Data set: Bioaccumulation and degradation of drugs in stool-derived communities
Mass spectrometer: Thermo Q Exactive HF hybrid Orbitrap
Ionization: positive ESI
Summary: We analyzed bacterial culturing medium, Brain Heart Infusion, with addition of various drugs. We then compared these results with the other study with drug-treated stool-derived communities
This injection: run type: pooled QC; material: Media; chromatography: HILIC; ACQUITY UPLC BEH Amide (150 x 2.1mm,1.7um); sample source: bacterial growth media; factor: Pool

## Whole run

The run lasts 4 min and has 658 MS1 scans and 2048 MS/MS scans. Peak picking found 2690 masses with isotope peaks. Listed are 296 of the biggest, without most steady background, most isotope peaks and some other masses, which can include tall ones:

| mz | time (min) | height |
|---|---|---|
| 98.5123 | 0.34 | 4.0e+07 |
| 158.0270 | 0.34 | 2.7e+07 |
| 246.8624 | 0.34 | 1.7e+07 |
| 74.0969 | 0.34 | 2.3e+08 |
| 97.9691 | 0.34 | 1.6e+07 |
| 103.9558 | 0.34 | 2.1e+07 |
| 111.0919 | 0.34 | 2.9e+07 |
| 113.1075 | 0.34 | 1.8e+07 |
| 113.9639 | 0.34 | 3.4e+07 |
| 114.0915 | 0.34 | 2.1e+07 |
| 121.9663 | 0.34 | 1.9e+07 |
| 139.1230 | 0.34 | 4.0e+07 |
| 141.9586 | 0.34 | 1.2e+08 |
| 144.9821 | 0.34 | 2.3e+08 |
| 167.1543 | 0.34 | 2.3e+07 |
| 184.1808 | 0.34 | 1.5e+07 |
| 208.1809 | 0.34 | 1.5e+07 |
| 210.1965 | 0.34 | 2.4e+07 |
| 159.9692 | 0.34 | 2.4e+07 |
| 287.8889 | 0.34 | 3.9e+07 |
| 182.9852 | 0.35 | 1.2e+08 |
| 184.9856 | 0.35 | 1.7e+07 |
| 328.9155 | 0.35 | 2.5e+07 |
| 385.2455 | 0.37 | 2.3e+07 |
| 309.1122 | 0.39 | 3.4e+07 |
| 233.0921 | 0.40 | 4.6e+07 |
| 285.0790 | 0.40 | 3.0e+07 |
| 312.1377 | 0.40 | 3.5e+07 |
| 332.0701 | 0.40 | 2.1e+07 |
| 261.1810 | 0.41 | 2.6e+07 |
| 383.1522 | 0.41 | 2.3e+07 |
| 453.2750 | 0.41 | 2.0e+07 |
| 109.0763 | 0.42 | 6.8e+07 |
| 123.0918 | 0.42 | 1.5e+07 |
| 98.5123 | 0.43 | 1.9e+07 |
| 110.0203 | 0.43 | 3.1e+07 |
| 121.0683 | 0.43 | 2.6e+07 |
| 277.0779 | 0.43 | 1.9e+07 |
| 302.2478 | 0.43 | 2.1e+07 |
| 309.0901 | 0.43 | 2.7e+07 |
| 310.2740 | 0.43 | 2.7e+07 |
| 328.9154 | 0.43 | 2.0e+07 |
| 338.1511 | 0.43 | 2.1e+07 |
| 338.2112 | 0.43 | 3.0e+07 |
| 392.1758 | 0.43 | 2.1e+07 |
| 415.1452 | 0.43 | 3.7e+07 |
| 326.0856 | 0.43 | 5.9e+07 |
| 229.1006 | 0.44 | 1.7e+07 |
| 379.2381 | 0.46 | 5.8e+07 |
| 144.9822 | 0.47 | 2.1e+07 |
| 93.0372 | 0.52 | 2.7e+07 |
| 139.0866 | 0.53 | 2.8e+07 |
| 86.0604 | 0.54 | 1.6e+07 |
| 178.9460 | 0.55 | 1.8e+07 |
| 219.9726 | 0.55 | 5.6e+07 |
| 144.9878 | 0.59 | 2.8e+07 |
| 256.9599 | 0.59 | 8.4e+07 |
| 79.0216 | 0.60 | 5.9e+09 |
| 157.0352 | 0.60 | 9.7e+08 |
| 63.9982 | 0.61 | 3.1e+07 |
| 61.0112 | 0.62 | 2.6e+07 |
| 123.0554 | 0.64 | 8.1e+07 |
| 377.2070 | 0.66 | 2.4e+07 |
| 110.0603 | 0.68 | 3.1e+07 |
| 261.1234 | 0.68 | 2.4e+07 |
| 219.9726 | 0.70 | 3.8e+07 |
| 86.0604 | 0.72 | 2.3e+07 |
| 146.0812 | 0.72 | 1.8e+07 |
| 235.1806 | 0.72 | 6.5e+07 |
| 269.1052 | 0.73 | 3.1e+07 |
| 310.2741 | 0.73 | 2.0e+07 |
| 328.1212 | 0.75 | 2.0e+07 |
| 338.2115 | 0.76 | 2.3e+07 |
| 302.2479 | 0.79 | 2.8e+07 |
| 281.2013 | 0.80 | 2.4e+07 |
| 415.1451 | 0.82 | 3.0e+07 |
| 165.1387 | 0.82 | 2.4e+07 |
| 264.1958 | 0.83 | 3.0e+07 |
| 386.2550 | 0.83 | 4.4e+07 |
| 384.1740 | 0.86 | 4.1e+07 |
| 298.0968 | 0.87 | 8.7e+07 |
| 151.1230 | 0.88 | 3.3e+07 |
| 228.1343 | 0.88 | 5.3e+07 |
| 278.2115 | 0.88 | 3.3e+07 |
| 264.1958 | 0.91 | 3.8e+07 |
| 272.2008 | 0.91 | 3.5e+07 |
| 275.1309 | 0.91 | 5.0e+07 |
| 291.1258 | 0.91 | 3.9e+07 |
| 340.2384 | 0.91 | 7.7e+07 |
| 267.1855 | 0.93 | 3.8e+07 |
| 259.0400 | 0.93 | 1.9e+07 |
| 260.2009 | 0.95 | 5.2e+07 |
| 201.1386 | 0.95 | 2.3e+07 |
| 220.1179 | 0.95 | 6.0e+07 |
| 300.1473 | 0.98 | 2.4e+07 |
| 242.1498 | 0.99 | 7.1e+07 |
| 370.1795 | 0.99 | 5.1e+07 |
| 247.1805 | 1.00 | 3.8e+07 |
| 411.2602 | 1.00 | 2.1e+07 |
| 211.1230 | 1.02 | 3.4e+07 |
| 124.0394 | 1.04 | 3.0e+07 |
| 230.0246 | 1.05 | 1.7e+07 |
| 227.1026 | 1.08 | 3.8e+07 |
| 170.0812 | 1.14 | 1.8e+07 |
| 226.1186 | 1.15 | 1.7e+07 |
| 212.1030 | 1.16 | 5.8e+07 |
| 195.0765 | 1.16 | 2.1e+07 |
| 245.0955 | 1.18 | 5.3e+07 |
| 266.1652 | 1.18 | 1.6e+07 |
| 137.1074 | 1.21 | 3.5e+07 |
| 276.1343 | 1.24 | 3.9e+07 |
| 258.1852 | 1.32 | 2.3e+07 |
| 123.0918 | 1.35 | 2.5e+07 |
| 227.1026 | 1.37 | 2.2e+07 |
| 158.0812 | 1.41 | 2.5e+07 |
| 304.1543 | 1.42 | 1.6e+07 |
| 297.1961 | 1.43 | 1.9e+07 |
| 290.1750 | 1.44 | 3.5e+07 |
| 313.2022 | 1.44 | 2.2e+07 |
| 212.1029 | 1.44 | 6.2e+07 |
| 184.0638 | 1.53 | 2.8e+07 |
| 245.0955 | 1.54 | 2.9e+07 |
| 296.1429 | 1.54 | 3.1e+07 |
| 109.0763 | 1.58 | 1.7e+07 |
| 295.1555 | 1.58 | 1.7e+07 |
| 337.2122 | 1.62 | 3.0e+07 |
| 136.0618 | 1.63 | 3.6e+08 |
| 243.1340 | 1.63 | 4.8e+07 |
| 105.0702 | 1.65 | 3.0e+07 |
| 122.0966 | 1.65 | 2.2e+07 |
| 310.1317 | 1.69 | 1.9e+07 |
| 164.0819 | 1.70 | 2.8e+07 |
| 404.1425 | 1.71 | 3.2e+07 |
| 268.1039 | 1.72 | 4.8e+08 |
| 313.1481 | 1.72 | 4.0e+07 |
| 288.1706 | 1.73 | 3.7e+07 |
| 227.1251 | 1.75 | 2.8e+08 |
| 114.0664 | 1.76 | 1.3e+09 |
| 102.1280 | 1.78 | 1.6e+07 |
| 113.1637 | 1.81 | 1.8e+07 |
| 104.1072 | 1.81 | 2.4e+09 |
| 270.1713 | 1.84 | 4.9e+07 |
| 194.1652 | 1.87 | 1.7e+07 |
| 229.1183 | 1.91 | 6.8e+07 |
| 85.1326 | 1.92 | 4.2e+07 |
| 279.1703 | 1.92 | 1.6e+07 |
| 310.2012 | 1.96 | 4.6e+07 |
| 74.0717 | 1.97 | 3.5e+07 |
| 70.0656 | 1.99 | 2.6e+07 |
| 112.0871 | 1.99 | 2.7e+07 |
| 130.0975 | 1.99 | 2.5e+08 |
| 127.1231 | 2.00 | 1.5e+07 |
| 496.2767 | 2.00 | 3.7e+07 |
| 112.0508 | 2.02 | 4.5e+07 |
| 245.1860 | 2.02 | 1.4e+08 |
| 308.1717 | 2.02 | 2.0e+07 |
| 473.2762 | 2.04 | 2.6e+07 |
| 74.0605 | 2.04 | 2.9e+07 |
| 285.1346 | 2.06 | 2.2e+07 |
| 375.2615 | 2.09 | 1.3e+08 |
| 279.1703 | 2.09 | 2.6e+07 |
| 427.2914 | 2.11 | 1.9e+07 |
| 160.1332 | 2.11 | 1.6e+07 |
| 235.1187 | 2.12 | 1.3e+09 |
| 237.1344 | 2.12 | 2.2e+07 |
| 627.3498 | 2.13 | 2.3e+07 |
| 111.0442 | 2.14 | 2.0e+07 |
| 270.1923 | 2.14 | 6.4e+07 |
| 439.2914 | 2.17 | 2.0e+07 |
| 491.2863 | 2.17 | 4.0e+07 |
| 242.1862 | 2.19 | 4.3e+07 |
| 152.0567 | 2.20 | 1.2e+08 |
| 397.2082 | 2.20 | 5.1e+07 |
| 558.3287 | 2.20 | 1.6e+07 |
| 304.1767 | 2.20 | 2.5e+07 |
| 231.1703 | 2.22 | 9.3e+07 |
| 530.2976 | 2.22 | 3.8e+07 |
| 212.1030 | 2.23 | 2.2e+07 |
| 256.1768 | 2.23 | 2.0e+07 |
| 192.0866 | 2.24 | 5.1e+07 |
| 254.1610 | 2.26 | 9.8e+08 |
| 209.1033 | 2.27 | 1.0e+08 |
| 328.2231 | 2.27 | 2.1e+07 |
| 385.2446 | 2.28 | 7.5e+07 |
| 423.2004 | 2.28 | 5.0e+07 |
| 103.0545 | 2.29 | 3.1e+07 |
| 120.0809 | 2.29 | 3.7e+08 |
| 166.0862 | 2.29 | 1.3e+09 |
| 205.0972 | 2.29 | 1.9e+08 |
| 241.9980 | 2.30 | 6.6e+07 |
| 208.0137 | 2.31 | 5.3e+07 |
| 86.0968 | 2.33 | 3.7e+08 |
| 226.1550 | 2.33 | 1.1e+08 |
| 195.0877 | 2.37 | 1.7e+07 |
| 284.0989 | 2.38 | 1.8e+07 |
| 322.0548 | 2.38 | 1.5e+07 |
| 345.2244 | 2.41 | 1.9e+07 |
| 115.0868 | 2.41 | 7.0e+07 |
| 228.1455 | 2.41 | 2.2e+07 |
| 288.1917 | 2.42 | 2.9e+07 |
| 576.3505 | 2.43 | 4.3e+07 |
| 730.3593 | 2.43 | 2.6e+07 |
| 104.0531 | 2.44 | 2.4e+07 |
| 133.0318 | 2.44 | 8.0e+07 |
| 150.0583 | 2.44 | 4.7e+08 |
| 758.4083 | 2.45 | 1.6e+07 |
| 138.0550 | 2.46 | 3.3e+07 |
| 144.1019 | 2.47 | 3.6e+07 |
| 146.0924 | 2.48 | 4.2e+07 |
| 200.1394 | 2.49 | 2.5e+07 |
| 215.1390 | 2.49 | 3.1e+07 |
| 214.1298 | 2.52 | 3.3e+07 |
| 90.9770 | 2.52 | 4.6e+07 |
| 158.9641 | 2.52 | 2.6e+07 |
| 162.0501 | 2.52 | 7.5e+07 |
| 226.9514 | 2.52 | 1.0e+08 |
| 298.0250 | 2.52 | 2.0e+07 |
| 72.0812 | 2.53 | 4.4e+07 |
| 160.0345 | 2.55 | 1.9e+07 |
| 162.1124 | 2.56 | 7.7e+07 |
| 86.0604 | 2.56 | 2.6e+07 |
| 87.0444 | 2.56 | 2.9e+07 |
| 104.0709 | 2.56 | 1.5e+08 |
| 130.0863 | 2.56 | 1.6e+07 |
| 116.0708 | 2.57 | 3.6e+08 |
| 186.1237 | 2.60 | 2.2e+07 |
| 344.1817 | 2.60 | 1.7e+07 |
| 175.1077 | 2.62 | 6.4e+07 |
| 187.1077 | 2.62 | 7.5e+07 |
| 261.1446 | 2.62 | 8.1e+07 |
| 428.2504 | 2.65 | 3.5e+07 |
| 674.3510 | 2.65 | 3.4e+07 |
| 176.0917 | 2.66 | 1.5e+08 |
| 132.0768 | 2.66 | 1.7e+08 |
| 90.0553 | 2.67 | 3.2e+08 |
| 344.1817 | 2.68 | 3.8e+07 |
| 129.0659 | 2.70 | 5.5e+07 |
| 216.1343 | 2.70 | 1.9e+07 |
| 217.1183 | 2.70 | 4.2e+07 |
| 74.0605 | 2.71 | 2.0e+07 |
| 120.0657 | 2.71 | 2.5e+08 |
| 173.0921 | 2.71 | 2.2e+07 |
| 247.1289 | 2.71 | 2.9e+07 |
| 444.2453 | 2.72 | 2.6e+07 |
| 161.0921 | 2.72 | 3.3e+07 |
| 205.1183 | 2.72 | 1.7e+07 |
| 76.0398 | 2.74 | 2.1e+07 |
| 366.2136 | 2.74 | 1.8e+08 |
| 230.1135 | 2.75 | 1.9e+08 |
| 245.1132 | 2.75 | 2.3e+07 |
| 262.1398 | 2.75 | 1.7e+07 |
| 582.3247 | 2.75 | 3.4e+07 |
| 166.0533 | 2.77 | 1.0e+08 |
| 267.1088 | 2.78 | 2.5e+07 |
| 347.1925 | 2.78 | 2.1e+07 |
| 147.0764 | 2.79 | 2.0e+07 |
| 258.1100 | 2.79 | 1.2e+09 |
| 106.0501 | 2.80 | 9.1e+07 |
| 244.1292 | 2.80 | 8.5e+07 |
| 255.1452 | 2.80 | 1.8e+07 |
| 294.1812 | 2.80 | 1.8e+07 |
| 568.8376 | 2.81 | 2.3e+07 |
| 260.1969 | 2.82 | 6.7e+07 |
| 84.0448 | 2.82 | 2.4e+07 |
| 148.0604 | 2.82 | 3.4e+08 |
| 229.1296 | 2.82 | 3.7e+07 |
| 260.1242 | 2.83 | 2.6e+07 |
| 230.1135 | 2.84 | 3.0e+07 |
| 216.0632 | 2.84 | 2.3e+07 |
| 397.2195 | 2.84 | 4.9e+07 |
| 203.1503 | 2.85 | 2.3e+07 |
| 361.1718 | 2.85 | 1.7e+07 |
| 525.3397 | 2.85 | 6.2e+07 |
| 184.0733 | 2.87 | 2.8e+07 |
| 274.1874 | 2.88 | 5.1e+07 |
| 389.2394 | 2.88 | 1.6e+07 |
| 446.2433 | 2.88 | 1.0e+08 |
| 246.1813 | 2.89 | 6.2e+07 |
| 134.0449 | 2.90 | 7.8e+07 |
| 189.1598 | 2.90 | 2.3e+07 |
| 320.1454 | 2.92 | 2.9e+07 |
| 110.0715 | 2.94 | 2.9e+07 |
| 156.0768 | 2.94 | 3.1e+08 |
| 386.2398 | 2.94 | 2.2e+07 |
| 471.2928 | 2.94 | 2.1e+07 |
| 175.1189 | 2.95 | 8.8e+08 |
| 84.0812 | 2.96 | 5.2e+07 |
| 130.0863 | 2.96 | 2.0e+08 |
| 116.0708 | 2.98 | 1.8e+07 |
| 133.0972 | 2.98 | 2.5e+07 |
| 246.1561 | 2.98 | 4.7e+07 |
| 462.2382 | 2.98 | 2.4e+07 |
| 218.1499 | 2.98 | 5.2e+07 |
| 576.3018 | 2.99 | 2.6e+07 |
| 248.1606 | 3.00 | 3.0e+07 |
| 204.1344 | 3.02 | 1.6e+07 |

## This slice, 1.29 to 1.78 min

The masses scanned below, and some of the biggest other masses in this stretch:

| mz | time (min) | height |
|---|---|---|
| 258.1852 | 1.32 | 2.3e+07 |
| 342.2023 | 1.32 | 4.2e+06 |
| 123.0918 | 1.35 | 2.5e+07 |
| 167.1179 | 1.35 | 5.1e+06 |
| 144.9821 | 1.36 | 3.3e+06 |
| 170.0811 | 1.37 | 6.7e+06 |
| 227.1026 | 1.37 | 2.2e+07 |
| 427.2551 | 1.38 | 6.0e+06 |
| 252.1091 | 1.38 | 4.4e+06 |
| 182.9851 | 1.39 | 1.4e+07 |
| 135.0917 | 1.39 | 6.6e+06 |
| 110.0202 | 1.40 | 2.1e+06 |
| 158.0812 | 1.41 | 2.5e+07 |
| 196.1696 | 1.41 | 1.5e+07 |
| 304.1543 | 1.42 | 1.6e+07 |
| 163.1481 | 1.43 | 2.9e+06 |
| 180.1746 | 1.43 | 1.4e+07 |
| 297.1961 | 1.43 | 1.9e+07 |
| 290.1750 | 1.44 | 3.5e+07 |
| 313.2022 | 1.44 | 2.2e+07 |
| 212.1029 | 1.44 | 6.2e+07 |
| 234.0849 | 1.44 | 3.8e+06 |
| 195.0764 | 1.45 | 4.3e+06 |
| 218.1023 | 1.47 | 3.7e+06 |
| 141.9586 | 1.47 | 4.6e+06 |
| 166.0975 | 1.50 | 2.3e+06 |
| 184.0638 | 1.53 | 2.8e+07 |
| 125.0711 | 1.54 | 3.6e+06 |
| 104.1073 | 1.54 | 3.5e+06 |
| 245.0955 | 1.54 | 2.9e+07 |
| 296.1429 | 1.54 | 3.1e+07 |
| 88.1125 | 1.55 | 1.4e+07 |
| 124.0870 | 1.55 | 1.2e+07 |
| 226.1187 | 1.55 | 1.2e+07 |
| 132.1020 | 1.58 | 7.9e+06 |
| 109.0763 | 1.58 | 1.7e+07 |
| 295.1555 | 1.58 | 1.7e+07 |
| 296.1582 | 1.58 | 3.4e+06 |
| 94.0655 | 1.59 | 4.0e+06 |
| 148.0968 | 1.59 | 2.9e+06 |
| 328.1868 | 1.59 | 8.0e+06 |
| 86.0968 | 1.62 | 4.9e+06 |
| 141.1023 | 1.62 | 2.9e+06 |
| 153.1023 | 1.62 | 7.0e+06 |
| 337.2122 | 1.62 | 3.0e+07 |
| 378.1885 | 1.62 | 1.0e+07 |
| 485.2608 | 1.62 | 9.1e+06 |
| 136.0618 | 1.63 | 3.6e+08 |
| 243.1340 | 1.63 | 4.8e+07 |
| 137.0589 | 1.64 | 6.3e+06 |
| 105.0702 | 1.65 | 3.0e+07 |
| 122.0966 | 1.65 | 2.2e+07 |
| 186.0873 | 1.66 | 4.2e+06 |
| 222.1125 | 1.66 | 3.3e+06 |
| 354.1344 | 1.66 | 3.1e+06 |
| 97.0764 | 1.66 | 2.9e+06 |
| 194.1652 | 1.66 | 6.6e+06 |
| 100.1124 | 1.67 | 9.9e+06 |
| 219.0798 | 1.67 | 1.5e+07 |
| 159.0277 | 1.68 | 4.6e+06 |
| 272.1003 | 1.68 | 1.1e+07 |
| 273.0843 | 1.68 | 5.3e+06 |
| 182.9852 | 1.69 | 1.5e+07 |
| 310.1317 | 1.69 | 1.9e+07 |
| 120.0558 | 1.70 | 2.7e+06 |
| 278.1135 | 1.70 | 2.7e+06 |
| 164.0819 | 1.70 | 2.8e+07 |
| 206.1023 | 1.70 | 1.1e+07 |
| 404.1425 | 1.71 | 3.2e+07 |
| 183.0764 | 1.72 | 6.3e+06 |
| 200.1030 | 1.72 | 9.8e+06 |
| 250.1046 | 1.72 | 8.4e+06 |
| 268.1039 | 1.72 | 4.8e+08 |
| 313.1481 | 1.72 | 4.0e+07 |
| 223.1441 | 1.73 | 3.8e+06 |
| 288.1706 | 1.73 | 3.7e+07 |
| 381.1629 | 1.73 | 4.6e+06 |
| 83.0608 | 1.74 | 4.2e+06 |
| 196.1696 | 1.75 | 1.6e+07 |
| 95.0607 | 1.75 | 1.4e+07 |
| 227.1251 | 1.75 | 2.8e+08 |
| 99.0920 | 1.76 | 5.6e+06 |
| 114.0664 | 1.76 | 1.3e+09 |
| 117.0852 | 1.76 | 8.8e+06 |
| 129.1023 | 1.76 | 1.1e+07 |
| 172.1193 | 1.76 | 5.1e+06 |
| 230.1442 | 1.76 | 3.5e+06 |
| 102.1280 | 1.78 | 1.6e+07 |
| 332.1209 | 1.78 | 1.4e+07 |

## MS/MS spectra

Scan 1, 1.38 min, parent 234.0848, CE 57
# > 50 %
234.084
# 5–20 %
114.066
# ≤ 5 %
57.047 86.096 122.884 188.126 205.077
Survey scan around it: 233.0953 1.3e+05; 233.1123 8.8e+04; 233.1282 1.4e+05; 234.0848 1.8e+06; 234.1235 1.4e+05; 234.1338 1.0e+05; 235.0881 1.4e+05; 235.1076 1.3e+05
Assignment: Small ions: 114.066 C4H8N3O+, 86.096 C5H12N+. Ranked ion formulas (unconfirmed): C9H13N3NaO3+, score 0.11. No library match.

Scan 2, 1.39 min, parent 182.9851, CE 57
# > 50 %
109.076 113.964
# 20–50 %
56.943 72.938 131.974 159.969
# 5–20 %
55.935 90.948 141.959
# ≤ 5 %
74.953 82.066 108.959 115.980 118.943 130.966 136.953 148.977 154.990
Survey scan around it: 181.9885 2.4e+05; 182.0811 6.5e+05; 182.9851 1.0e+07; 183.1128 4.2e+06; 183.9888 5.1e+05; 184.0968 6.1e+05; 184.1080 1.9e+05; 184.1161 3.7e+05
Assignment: Reads as inorganic or metal-containing ion.

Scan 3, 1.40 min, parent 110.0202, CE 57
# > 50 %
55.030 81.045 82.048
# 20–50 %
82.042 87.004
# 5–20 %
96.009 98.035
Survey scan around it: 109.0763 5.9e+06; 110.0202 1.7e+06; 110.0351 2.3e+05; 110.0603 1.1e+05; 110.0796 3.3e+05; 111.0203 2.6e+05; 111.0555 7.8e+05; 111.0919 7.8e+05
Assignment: Reads as inorganic or metal-containing ion. This scan alone may not settle the call.

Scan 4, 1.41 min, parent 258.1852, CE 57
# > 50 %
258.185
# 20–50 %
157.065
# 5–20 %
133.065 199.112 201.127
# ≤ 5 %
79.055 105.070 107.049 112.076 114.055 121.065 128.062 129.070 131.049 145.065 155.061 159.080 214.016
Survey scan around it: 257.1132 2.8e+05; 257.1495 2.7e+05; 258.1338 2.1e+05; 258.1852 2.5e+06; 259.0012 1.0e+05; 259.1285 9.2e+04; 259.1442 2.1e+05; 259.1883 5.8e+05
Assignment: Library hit: Dextrorphan; C17H23NO; [M+H]+; CN1CCC23CCCCC2C1Cc1ccc(O)cc13. Class: Alkaloids and derivatives > Morphinans.
Peak formulas, by exact mass:
  m/z 105.070 C8H9+
  m/z 107.049 C7H7O+ hydroxybenzyl
  m/z 121.065 C8H9O+
  m/z 129.070 C10H9+
  m/z 131.049 C9H7O+
  m/z 133.065 C9H9O+
  m/z 145.065 C10H9O+
  m/z 157.065 C11H9O+
  m/z 159.080 C11H11O+
  m/z 199.112 C14H15O+
  m/z 201.127 C14H17O+
  m/z 258.185 C17H24NO+ (precursor)

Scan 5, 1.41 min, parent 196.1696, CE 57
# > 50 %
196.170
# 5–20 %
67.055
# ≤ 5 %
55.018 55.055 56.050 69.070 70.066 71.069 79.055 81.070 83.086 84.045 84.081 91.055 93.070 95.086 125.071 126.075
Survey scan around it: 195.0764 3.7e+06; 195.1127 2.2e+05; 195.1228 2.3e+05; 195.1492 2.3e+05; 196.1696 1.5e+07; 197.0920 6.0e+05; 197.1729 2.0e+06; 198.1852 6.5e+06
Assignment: Ion C12H22NO+, likely [M+H]+ of C12H21NO; structure open.
Ranked candidates for C12H21NO [M+H]+:
  5-[(E)-oct-1-enyl]pyrrolidin-2-one, CCCCCCC=CC1CCC(=O)N1 16%
  none of these 84%
Peak formulas, by exact mass:
  m/z 55.018 C3H3O+
  m/z 55.055 C4H7+
  m/z 56.050 C3H6N+
  m/z 67.055 C5H7+
  m/z 69.070 C5H9+
  m/z 70.066 C4H8N+
  m/z 79.055 C6H7+
  m/z 81.070 C6H9+
  m/z 83.086 C6H11+
  m/z 84.045 C4H6NO+
  m/z 84.081 C5H10N+
  m/z 91.055 C7H7+
  m/z 93.070 C7H9+
  m/z 95.086 C7H11+
  m/z 196.170 C12H22NO+ (precursor)

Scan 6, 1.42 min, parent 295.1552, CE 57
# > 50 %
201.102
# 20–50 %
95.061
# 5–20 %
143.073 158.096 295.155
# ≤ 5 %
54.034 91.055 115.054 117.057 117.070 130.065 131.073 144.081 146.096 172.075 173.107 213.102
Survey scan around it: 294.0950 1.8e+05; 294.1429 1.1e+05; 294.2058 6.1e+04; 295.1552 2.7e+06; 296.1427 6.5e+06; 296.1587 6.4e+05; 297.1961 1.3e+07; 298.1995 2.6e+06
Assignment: C17H18N4O, seen as [M+H]+. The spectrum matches alosetron, c1cccc2c3c(n(C)c12)CCN(Cc1nc[nH]c1C)C3=O (MSI level 2). No standard was run, so an isomer is possible. (Organoheterocyclic compounds / Indoles and derivatives).
Peak formulas, by exact mass:
  m/z 54.034 C3H4N+
  m/z 95.061 C5H7N2+ (*Cc1nc[nH]c1C)
  m/z 143.073 C10H9N+•
  m/z 144.081 C10H10N+
  m/z 146.096 C10H12N+
  m/z 158.096 C11H12N+
  m/z 173.107 C11H13N2+
  m/z 201.102 C12H13N2O+ (*N1CCc2c(c3ccccc3n2C)C1=O)
  m/z 295.155 C17H19N4O+ (precursor)

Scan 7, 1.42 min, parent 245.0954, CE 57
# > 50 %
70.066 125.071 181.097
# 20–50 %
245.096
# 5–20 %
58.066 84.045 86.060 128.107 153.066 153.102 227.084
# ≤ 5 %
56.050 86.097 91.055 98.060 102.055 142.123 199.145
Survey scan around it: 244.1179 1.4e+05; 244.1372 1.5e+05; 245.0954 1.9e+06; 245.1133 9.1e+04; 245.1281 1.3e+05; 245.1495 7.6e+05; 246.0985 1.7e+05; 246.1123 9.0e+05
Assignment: Ion C10H17N2O3S+, likely [M+H]+ of C10H16N2O3S; structure open.
Ranked candidates for C10H16N2O3S [M+H]+:
  Cyclo(L-Pro-OMet), C[S+]([O-])CCC1NC(=O)C2CCCN2C1=O 49%
  none of these 51%
Peak formulas, by exact mass:
  m/z 58.066 C3H8N+
  m/z 70.066 C4H8N+
  m/z 84.045 C4H6NO+
  m/z 86.060 C4H8NO+
  m/z 86.097 C5H12N+
  m/z 125.071 C6H9N2O+
  m/z 128.107 C7H14NO+
  m/z 153.066 C7H9N2O2+
  m/z 153.102 C8H13N2O+
  m/z 181.097 C9H13N2O2+
  m/z 245.096 C10H17N2O3S+ (precursor)

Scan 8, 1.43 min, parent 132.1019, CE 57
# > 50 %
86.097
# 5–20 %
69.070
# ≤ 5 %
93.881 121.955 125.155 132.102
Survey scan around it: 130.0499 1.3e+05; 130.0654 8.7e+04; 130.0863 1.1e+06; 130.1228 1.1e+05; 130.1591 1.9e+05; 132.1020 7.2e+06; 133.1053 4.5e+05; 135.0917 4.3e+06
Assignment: Ion C6H14NO2+, likely [M+H]+ of C6H13NO2; structure open. Likely class: Carboxylic acids and derivatives.
Peak formulas, by exact mass:
  m/z 69.070 C5H9+
  m/z 86.097 C5H12N+
  m/z 132.102 C6H14NO2+ (precursor)

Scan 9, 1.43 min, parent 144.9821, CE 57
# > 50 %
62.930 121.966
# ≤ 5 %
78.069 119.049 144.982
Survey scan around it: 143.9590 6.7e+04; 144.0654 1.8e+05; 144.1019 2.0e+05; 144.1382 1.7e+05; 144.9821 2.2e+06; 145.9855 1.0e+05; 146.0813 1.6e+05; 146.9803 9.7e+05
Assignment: Reads as inorganic or metal-containing ion.

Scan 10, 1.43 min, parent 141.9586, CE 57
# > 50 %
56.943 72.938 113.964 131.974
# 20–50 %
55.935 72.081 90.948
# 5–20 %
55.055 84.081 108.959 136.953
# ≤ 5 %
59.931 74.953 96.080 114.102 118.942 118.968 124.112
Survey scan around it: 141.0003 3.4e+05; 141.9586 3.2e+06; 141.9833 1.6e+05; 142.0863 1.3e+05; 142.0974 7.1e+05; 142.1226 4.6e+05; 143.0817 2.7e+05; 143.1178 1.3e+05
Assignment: Reads as inorganic or metal-containing ion.

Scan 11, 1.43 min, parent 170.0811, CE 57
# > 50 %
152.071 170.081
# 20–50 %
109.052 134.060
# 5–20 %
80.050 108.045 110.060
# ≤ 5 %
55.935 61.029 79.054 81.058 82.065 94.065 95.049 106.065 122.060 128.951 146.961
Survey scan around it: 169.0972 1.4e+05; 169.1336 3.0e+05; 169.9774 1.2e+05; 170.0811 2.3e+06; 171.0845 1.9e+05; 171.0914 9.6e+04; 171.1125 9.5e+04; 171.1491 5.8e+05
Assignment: Ion C8H12NO3+, likely [M+H]+ of C8H11NO3; structure open. Likely class: Pyridines and derivatives.
Ranked candidates for C8H11NO3 [M+H]+:
  pyridoxine, Cc1ncc(CO)c(CO)c1O 37%
  none of these 63%
Peak formulas, by exact mass:
  m/z 61.029 C2H5O2+
  m/z 79.054 C6H7+
  m/z 80.050 C5H6N+
  m/z 82.065 C5H8N+
  m/z 94.065 C6H8N+
  m/z 95.049 C6H7O+
  m/z 106.065 C7H8N+
  m/z 108.045 C6H6NO+
  m/z 109.052 C6H7NO+•
  m/z 110.060 C6H8NO+
  m/z 122.060 C7H8NO+
  m/z 134.060 C8H8NO+
  m/z 152.071 C8H10NO2+
  m/z 170.081 C8H12NO3+ (precursor)

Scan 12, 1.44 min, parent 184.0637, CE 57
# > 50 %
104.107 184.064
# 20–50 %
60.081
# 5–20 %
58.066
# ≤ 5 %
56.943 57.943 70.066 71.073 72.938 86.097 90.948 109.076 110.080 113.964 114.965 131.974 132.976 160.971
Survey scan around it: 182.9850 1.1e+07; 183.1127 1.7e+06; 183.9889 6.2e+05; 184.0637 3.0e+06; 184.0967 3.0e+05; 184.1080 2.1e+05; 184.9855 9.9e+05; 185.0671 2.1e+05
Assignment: [M+H]+ of C5H13NO4S, probably choline sulfate, C[N+](C)(C)CCOS(=O)(=O)[O-]. Likely class: Organic sulfuric acids and derivatives.
Ranked candidates for C5H13NO4S [M+H]+:
  choline sulfate, C[N+](C)(C)CCOS(=O)(=O)[O-] 82%
  none of these 18%
Peak formulas, by exact mass:
  m/z 58.066 C3H8N+ dimethyliminium
  m/z 60.081 C3H10N+ protonated trimethylamine
  m/z 86.097 C5H12N+
  m/z 104.107 C5H14NO+ choline
  m/z 184.064 C5H14NO4S+ (precursor)

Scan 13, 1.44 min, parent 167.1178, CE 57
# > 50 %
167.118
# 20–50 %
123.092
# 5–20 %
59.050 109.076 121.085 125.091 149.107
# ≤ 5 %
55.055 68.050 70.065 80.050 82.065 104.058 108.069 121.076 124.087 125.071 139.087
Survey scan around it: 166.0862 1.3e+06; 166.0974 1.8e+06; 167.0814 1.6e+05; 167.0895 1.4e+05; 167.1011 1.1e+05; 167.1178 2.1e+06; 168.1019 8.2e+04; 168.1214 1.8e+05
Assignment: The ion is C9H15N2O+.
Peak formulas, by exact mass:
  m/z 55.055 C4H7+
  m/z 59.050 C3H7O+
  m/z 68.050 C4H6N+
  m/z 70.065 C4H8N+
  m/z 80.050 C5H6N+
  m/z 82.065 C5H8N+
  m/z 109.076 C6H9N2+
  m/z 121.076 C7H9N2+
  m/z 123.092 C7H11N2+
  m/z 125.071 C6H9N2O+
  m/z 139.087 C7H11N2O+
  m/z 149.107 C9H13N2+
  m/z 167.118 C9H15N2O+ (precursor)

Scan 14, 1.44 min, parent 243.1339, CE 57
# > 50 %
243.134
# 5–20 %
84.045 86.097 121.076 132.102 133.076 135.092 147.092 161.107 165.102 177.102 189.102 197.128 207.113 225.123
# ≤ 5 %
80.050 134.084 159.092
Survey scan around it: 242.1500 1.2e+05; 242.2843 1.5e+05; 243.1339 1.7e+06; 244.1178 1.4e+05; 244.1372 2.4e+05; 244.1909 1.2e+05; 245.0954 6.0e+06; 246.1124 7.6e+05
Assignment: Ion C11H19N2O4+, likely [M+H]+ of C11H18N2O4; structure open.
Ranked candidates for C11H18N2O4 [M+H]+:
  OCCc1cnc(CC(O)CO)c(CCO)n1 (in silico) 5%
  OCCCc1cnc(CC(O)C(O)CO)cn1 (in silico) 3%
  OCCc1ncc(CC(O)CO)nc1CCO (in silico) 3%
  OCC(O)CCc1cnc(CC(O)CO)cn1 (in silico) 3%
  none of these 86%
Peak formulas, by exact mass:
  m/z 80.050 C5H6N+
  m/z 84.045 C4H6NO+
  m/z 86.097 C5H12N+
  m/z 121.076 C7H9N2+
  m/z 132.102 C6H14NO2+
  m/z 133.076 C8H9N2+
  m/z 134.084 C8H10N2+•
  m/z 135.092 C8H11N2+
  m/z 147.092 C9H11N2+
  m/z 159.092 C10H11N2+
  m/z 161.107 C10H13N2+
  m/z 165.102 C9H13N2O+
  m/z 177.102 C10H13N2O+
  m/z 189.102 C11H13N2O+
  m/z 197.128 C10H17N2O2+
  m/z 207.113 C11H15N2O2+
  m/z 225.123 C11H17N2O3+
  m/z 243.134 C11H19N2O4+ (precursor)

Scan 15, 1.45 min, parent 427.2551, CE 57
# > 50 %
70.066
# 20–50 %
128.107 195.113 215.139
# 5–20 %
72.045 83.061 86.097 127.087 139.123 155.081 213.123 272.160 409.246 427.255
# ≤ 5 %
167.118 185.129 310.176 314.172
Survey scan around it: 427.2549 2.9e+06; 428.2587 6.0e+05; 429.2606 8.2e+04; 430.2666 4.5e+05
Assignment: Ion C20H35N4O6+, likely [M+H]+ of C20H34N4O6; structure open. Likely class: Polypeptides.
Ranked candidates for C20H34N4O6 [M+H]+:
  CC(=O)NC(CC(C)C)C(=O)NCC(=O)N1CCCC1C(=O)NC(C(=O)O)C(C)C (in silico) 12%
  none of these 88%
Peak formulas, by exact mass:
  m/z 70.066 C4H8N+
  m/z 72.045 C3H6NO+
  m/z 83.061 C4H7N2+
  m/z 86.097 C5H12N+
  m/z 127.087 C6H11N2O+
  m/z 128.107 C7H14NO+
  m/z 139.123 C8H15N2+
  m/z 155.081 C7H11N2O2+
  m/z 167.118 C9H15N2O+
  m/z 195.113 C10H15N2O2+
  m/z 213.123 C10H17N2O3+
  m/z 215.139 C10H19N2O3+
  m/z 272.160 C12H22N3O4+
  m/z 310.176 C15H24N3O4+
  m/z 409.246 C20H33N4O5+
  m/z 427.255 C20H35N4O6+ (precursor)

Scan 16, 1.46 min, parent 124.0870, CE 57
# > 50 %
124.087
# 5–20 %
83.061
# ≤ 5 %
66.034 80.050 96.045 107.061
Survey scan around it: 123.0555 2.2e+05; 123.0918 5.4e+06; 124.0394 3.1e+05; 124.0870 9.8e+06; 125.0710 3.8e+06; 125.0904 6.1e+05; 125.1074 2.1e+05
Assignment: The ion is C6H10N3+.
Peak formulas, by exact mass:
  m/z 66.034 C4H4N+
  m/z 80.050 C5H6N+
  m/z 83.061 C4H7N2+
  m/z 107.061 C6H7N2+
  m/z 124.087 C6H10N3+ (precursor)

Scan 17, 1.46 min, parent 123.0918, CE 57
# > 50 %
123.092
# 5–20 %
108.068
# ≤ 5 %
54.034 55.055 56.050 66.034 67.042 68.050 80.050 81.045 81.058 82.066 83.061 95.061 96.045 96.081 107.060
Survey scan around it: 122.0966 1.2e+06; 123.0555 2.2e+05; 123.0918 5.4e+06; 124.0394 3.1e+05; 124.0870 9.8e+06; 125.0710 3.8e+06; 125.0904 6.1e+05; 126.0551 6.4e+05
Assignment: The ion is C7H11N2+. Likely class: Diazines.
Peak formulas, by exact mass:
  m/z 54.034 C3H4N+
  m/z 55.055 C4H7+
  m/z 56.050 C3H6N+
  m/z 66.034 C4H4N+
  m/z 68.050 C4H6N+
  m/z 80.050 C5H6N+
  m/z 81.045 C4H5N2+
  m/z 82.066 C5H8N+
  m/z 83.061 C4H7N2+
  m/z 95.061 C5H7N2+
  m/z 96.081 C6H10N+
  m/z 107.060 C6H7N2+
  m/z 108.068 C6H8N2+•
  m/z 123.092 C7H11N2+ (precursor)

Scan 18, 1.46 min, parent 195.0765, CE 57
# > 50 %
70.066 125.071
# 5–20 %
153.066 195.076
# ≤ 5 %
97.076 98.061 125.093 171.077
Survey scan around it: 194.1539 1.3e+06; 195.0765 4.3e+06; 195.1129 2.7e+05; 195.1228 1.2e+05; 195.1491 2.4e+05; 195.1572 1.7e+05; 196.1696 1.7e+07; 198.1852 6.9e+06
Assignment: The ion is C9H11N2O3+.
Peak formulas, by exact mass:
  m/z 70.066 C4H8N+
  m/z 125.071 C6H9N2O+
  m/z 153.066 C7H9N2O2+
  m/z 195.076 C9H11N2O3+ (precursor)

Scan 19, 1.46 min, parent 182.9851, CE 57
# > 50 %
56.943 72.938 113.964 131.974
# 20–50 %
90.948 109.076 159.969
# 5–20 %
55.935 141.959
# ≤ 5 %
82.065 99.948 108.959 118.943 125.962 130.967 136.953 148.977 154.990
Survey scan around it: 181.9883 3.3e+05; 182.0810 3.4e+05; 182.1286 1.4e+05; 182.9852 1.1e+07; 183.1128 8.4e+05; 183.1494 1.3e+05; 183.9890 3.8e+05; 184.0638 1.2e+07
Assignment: Reads as inorganic or metal-containing ion.

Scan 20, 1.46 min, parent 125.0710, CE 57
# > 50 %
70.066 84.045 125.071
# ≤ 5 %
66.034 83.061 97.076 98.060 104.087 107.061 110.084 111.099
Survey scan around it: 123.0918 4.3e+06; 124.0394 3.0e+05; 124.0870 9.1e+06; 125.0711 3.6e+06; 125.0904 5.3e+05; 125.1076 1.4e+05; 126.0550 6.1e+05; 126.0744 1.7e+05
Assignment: The ion is C6H9N2O+. Possibly formed in the source.
Peak formulas, by exact mass:
  m/z 70.066 C4H8N+
  m/z 83.061 C4H7N2+
  m/z 84.045 C4H6NO+
  m/z 97.076 C5H9N2+
  m/z 107.061 C6H7N2+
  m/z 125.071 C6H9N2O+ (precursor)

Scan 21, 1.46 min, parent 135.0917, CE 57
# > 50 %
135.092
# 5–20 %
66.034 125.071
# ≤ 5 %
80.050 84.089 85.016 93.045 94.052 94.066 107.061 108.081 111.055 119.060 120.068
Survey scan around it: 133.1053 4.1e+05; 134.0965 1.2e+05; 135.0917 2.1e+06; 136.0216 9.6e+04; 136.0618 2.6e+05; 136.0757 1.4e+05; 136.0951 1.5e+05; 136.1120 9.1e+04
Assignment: Ion C8H11N2+, likely [M+H]+ of C8H10N2; structure open.
Ranked candidates for C8H10N2 [M+H]+:
  5,6,7,8-tetrahydroquinoxaline, c1cnc2c(n1)CCCC2 13%
  2-Allyl-6-methylpyrazine, C=CCc1cncc(C)n1 6%
  none of these 81%
Peak formulas, by exact mass:
  m/z 66.034 C4H4N+
  m/z 80.050 C5H6N+
  m/z 93.045 C5H5N2+
  m/z 94.052 C5H6N2+•
  m/z 94.066 C6H8N+
  m/z 107.061 C6H7N2+
  m/z 108.081 C7H10N+
  m/z 119.060 C7H7N2+
  m/z 120.068 C7H8N2+•
  m/z 135.092 C8H11N2+ (precursor)

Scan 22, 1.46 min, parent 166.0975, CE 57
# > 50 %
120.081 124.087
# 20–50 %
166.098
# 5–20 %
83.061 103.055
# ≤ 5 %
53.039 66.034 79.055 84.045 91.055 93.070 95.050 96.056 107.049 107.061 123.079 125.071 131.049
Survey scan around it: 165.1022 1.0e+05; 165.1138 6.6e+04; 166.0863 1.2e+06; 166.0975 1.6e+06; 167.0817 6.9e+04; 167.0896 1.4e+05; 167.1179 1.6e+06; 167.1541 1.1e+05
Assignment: Ion C8H12N3O+, likely [M+H]+ of C8H11N3O; structure open.
Ranked candidates for C8H11N3O [M+H]+:
  N-(4,6-dimethylpyrimidin-2-yl)acetamide, CC(=O)Nc1nc(C)cc(C)n1 10%
  none of these 90%
Peak formulas, by exact mass:
  m/z 83.061 C4H7N2+
  m/z 124.087 C6H10N3+
  m/z 125.071 C6H9N2O+
  m/z 166.098 C8H12N3O+ (precursor)

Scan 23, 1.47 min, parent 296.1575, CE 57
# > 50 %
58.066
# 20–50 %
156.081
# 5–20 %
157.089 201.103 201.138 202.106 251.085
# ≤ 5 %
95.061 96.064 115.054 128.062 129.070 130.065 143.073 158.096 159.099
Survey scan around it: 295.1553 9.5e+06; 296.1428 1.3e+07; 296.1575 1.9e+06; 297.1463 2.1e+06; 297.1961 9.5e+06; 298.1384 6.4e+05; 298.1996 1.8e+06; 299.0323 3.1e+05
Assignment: Small ions: 58.066 C3H8N+. No confident formula. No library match. The spectrum may be mixed.

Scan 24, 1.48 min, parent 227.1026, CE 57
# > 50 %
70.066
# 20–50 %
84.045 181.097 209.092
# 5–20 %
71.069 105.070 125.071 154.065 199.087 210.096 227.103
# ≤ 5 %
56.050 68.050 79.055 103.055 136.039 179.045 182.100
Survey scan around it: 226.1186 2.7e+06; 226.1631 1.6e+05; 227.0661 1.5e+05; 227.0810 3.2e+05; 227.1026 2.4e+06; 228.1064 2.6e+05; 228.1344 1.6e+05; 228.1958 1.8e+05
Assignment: Tentatively Cyclo(Pro-Glu), O=C(O)CCC1NC(=O)C2CCCN2C1=O or a related isomer (C10H14N2O4, [M+H]+). Likely class: Carboxylic acids and derivatives.
Peak formulas, by exact mass:
  m/z 70.066 C4H8N+
  m/z 84.045 C4H6NO+
  m/z 105.070 C8H9+
  m/z 125.071 C6H9N2O+
  m/z 179.045 C8H7N2O3+
  m/z 181.097 C9H13N2O2+
  m/z 209.092 C10H13N2O3+
  m/z 227.103 C10H15N2O4+ (precursor)

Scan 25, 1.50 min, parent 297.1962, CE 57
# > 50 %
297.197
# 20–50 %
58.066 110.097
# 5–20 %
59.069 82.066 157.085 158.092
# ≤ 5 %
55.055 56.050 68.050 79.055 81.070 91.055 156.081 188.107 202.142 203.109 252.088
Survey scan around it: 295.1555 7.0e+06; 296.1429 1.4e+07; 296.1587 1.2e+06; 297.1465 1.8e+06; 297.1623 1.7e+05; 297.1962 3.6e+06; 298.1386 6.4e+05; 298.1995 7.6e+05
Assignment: [M+H]+ of C19H24N2O, probably Palonosetron, O=C1c2cccc3c2C(CCC3)CN1C1CN2CCC1CC2.
Ranked candidates for C19H24N2O [M+H]+:
  Palonosetron, O=C1c2cccc3c2C(CCC3)CN1C1CN2CCC1CC2 78%
  O=C1Cc2cccc3c2C(CCC3)N1C1CN2CCC1CC2 7%
  none of these 15%
Peak formulas, by exact mass:
  m/z 55.055 C4H7+
  m/z 56.050 C3H6N+
  m/z 58.066 C3H8N+
  m/z 68.050 C4H6N+
  m/z 79.055 C6H7+
  m/z 81.070 C6H9+
  m/z 82.066 C5H8N+
  m/z 110.097 C7H12N+ (*C1CN2CCC1CC2)
  m/z 156.081 C11H10N+
  m/z 188.107 C12H14NO+ (*N1CC2CCCc3cccc(c32)C1=O)
  m/z 297.197 C19H25N2O+ (precursor)

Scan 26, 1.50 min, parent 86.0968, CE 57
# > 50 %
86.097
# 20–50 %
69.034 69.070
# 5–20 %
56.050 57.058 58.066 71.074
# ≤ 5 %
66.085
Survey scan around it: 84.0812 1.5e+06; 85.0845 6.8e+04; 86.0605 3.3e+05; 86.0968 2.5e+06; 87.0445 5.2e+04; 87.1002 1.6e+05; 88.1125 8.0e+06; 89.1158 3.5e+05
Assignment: Ion C5H12N+, likely [M+H]+ of C5H11N; structure open.
Ranked candidates for C5H11N [M+H]+:
  pentan-2-imine, CCCC(C)=N 15%
  Piperidine, C1CCNCC1 10%
  none of these 75%
Peak formulas, by exact mass:
  m/z 56.050 C3H6N+
  m/z 58.066 C3H8N+
  m/z 69.070 C5H9+
  m/z 86.097 C5H12N+ (precursor)

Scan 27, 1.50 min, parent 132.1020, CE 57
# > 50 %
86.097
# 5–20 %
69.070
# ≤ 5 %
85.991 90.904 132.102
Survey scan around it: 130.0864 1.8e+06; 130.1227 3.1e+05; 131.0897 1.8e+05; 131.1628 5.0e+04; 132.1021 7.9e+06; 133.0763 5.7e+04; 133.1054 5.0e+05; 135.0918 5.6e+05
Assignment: Ion C6H14NO2+, likely [M+H]+ of C6H13NO2; structure open. Likely class: Carboxylic acids and derivatives.
Peak formulas, by exact mass:
  m/z 69.070 C5H9+
  m/z 86.097 C5H12N+
  m/z 132.102 C6H14NO2+ (precursor)

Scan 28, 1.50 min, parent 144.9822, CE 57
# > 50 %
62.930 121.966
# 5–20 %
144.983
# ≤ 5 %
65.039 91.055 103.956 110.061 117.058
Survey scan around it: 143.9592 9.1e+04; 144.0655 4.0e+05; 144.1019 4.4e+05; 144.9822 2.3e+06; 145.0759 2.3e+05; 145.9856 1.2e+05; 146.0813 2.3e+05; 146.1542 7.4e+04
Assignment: Reads as inorganic or metal-containing ion. This scan alone may not settle the call.

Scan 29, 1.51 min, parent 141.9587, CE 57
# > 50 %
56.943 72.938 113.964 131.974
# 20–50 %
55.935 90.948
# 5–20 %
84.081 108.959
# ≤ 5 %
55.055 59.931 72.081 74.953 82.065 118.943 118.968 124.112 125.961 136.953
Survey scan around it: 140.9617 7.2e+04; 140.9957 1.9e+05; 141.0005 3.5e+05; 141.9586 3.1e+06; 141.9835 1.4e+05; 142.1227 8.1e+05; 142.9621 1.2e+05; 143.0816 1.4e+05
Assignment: Reads as inorganic or metal-containing ion.

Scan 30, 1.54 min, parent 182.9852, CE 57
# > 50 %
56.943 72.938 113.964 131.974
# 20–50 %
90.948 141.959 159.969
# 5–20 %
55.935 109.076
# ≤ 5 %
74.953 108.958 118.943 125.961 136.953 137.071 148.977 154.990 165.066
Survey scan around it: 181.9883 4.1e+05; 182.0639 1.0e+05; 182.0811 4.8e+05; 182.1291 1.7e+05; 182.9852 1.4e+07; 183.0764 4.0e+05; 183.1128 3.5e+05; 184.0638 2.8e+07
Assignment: Reads as inorganic or metal-containing ion.

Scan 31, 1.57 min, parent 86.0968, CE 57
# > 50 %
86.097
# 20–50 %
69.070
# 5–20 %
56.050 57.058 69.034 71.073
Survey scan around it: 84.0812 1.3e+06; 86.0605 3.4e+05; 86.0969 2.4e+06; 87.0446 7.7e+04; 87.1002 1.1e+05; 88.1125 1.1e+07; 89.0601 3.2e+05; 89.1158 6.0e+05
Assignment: Precursor loses NH3 to 69.070. Small ions: 69.070 C5H9+. No confident formula. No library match.

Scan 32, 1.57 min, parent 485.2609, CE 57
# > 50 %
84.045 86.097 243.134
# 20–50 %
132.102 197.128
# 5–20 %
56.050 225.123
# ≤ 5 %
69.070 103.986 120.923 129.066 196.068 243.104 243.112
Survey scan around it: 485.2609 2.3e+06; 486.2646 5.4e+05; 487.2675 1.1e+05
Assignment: Appears at about the same time as scan 14, and the two masses fit one molecule, C11H18N2O4, as [M+H]+ there and [2M+H]+ here. That would make the ion C22H37N4O8+.
Peak formulas, by exact mass:
  m/z 56.050 C3H6N+
  m/z 84.045 C4H6NO+
  m/z 86.097 C5H12N+
  m/z 129.066 C5H9N2O2+
  m/z 132.102 C6H14NO2+
  m/z 197.128 C10H17N2O2+
  m/z 225.123 C11H17N2O3+
  m/z 243.134 C11H19N2O4+

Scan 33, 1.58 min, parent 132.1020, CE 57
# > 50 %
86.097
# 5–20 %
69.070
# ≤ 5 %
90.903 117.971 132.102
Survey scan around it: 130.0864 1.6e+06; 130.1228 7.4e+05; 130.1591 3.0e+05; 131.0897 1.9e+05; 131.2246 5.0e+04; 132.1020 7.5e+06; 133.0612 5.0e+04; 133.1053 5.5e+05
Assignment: Ion C6H14NO2+, likely [M+H]+ of C6H13NO2; structure open. Likely class: Carboxylic acids and derivatives.
Peak formulas, by exact mass:
  m/z 69.070 C5H9+
  m/z 86.097 C5H12N+
  m/z 132.102 C6H14NO2+ (precursor)

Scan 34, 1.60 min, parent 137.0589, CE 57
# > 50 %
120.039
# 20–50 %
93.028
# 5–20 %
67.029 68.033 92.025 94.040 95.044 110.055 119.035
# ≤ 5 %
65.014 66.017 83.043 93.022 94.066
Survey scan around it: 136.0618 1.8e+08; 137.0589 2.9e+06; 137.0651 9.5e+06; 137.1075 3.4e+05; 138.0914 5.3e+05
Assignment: Small ions: 94.040 C4H4N3+, 92.025 C4H2N3+, 67.029 C3H3N2+. No confident formula. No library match. The spectrum may be mixed.

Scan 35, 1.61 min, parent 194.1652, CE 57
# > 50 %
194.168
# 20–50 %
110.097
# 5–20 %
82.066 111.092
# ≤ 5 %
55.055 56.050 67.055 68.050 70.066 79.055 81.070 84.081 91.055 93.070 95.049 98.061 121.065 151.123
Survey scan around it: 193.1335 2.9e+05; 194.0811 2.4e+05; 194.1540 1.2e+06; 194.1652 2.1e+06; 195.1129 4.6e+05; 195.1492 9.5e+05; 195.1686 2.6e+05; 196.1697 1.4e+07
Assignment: Ranked ion formulas (unconfirmed): C11H20N3+, score 0.87. Top candidate: [M+H]+ of C11H19N3. If C11H20N3+: assigned product ions: 151.123 C9H15N2+, 111.092 C6H11N2+, 110.097 C7H12N+, 93.070 C7H9+, 82.066 C5H8N+, 81.070 C6H9+, 79.055 C6H7+, 70.066 C4H8N+, 67.055 C5H7+. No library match.

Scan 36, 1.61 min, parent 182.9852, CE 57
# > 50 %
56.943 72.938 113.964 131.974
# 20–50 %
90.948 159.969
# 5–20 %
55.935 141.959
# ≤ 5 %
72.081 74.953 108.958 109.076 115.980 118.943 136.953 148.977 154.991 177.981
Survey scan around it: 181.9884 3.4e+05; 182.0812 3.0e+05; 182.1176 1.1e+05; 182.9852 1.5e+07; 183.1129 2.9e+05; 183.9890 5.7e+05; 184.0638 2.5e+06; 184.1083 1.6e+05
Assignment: Reads as inorganic or metal-containing ion.

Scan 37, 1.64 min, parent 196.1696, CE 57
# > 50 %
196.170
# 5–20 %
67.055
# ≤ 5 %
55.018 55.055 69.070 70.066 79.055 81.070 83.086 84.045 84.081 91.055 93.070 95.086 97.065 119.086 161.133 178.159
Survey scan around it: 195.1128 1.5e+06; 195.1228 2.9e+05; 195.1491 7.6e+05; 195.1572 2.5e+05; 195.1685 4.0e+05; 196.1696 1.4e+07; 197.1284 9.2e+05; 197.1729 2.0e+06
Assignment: Ion C12H22NO+, likely [M+H]+ of C12H21NO; structure open.
Ranked candidates for C12H21NO [M+H]+:
  5-[(E)-oct-1-enyl]pyrrolidin-2-one, CCCCCCC=CC1CCC(=O)N1 16%
  none of these 84%
Peak formulas, by exact mass:
  m/z 55.018 C3H3O+
  m/z 55.055 C4H7+
  m/z 67.055 C5H7+
  m/z 69.070 C5H9+
  m/z 70.066 C4H8N+
  m/z 79.055 C6H7+
  m/z 81.070 C6H9+
  m/z 83.086 C6H11+
  m/z 84.045 C4H6NO+
  m/z 84.081 C5H10N+
  m/z 91.055 C7H7+
  m/z 93.070 C7H9+
  m/z 95.086 C7H11+
  m/z 97.065 C6H9O+
  m/z 119.086 C9H11+
  m/z 161.133 C12H17+
  m/z 178.159 C12H20N+
  m/z 196.170 C12H22NO+ (precursor)

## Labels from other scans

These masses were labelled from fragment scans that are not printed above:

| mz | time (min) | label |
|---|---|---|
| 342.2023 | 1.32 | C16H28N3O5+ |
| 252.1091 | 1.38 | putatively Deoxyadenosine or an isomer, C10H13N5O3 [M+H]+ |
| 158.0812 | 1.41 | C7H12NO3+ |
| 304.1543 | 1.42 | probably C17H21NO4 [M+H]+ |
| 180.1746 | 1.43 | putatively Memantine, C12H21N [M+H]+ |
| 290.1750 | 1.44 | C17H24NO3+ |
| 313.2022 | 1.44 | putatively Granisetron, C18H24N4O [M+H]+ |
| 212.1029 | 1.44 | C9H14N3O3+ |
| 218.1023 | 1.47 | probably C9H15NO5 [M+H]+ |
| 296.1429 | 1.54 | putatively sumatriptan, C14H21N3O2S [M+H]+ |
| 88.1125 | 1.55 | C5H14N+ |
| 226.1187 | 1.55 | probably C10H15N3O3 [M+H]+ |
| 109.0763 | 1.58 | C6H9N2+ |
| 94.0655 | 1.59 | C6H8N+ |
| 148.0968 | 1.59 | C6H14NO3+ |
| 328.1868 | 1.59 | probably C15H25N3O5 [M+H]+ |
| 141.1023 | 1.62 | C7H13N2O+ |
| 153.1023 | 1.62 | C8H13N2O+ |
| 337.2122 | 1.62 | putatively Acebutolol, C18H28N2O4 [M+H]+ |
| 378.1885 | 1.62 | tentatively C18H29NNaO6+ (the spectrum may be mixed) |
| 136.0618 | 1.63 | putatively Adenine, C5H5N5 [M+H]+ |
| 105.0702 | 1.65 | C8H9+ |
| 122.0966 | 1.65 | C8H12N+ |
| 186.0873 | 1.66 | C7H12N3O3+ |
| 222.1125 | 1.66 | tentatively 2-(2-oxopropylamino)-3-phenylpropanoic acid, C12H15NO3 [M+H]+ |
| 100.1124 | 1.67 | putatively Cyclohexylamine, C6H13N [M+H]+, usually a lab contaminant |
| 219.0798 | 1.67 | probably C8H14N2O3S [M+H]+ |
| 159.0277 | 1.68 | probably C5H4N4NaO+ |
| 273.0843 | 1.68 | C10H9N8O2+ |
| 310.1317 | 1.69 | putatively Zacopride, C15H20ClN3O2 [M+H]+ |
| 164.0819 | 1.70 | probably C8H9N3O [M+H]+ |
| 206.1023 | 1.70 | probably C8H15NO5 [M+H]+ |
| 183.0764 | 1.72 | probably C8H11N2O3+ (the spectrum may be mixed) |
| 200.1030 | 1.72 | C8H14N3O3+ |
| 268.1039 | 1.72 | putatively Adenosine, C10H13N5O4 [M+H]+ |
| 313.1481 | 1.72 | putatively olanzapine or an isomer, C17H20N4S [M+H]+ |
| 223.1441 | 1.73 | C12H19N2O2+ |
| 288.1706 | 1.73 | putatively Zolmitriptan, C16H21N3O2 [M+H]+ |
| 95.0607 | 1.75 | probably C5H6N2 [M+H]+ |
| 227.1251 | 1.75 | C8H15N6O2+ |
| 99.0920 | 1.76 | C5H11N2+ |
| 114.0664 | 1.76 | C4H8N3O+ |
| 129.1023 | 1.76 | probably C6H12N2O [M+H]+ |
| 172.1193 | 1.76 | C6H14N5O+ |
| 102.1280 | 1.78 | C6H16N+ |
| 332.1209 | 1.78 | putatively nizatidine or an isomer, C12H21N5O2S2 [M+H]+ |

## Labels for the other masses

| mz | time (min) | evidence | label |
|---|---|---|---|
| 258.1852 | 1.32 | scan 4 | putatively Dextrorphan, C17H23NO [M+H]+ |
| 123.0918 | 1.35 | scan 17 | C7H11N2+ |
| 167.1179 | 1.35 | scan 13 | C9H15N2O+ |
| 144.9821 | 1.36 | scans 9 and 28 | probably an inorganic or metal-containing ion |
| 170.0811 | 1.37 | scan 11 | probably C8H11NO3 [M+H]+ |
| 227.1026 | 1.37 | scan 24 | tentatively Cyclo(Pro-Glu) or an isomer, C10H14N2O4 [M+H]+ |
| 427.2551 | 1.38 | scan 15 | probably C20H34N4O6 [M+H]+ |
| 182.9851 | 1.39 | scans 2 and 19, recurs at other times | probably an inorganic or metal-containing ion (perhaps background, or a peak's tail) |
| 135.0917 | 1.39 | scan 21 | probably C8H10N2 [M+H]+ |
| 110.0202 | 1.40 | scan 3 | probably an inorganic or metal-containing ion |
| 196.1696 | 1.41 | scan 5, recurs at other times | probably C12H21NO [M+H]+ (perhaps background, or a peak's tail) |
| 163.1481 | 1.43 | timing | probably [M+H-NH3]+ of the molecule that gives 180.1746 (putatively Memantine) |
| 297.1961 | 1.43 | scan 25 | likely Palonosetron, C19H24N2O [M+H]+ |
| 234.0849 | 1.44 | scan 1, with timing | probably [M+Na]+ of the molecule that gives 212.1029 (C9H13N3O3) |
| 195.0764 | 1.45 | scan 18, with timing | probably [M+H-NH3]+ of the molecule that gives 212.1029 (C9H13N3O3) |
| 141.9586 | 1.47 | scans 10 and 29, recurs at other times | probably an inorganic or metal-containing ion (perhaps background, or a peak's tail) |
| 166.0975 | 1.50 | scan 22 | probably C8H11N3O [M+H]+ |
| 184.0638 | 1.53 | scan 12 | likely choline sulfate, C5H13NO4S [M+H]+ |
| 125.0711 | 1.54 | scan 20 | C6H9N2O+ |
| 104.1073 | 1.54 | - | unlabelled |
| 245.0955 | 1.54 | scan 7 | probably C10H16N2O3S [M+H]+ |
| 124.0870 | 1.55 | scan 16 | C6H10N3+ |
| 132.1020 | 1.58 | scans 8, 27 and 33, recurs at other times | probably C6H13NO2 [M+H]+ (perhaps background, or a peak's tail) |
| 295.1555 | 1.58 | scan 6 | putatively alosetron, C17H18N4O [M+H]+ |
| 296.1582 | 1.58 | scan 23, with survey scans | probably an isotope peak of 295.1555 |
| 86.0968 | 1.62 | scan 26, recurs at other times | probably C5H11N [M+H]+ (perhaps background, or a peak's tail) |
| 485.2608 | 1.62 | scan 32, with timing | probably [2M+H]+ of the molecule that gives 243.1340 (C11H18N2O4) |
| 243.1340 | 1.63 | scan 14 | probably C11H18N2O4 [M+H]+ |
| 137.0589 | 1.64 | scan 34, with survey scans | probably an isotope peak of 136.0618 |
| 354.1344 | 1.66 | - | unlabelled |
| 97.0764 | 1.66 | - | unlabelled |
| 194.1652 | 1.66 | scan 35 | unlabelled |
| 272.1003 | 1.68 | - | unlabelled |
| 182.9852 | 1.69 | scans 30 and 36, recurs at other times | probably an inorganic or metal-containing ion (perhaps background, or a peak's tail) |
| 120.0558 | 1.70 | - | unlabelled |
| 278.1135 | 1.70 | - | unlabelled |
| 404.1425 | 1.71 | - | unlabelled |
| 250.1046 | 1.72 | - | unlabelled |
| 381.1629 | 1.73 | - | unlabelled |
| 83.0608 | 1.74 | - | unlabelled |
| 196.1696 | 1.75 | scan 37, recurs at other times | probably C12H21NO [M+H]+ (perhaps background, or a peak's tail) |
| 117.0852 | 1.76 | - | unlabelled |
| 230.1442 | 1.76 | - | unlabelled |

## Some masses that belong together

- At 1.43 min, 2 masses probably come from one molecule, putatively Memantine (C12H21N): 180.1746 [M+H]+ and 163.1481 [M+H-NH3]+.
- At 1.44 min, 3 masses probably come from one molecule, C9H13N3O3: 212.1029 [M+H]+, 234.0849 [M+Na]+ and 195.0764 [M+H-NH3]+.
- At 1.63 min, 2 masses probably come from one molecule, C11H18N2O4: 243.1340 [M+H]+ and 485.2608 [2M+H]+.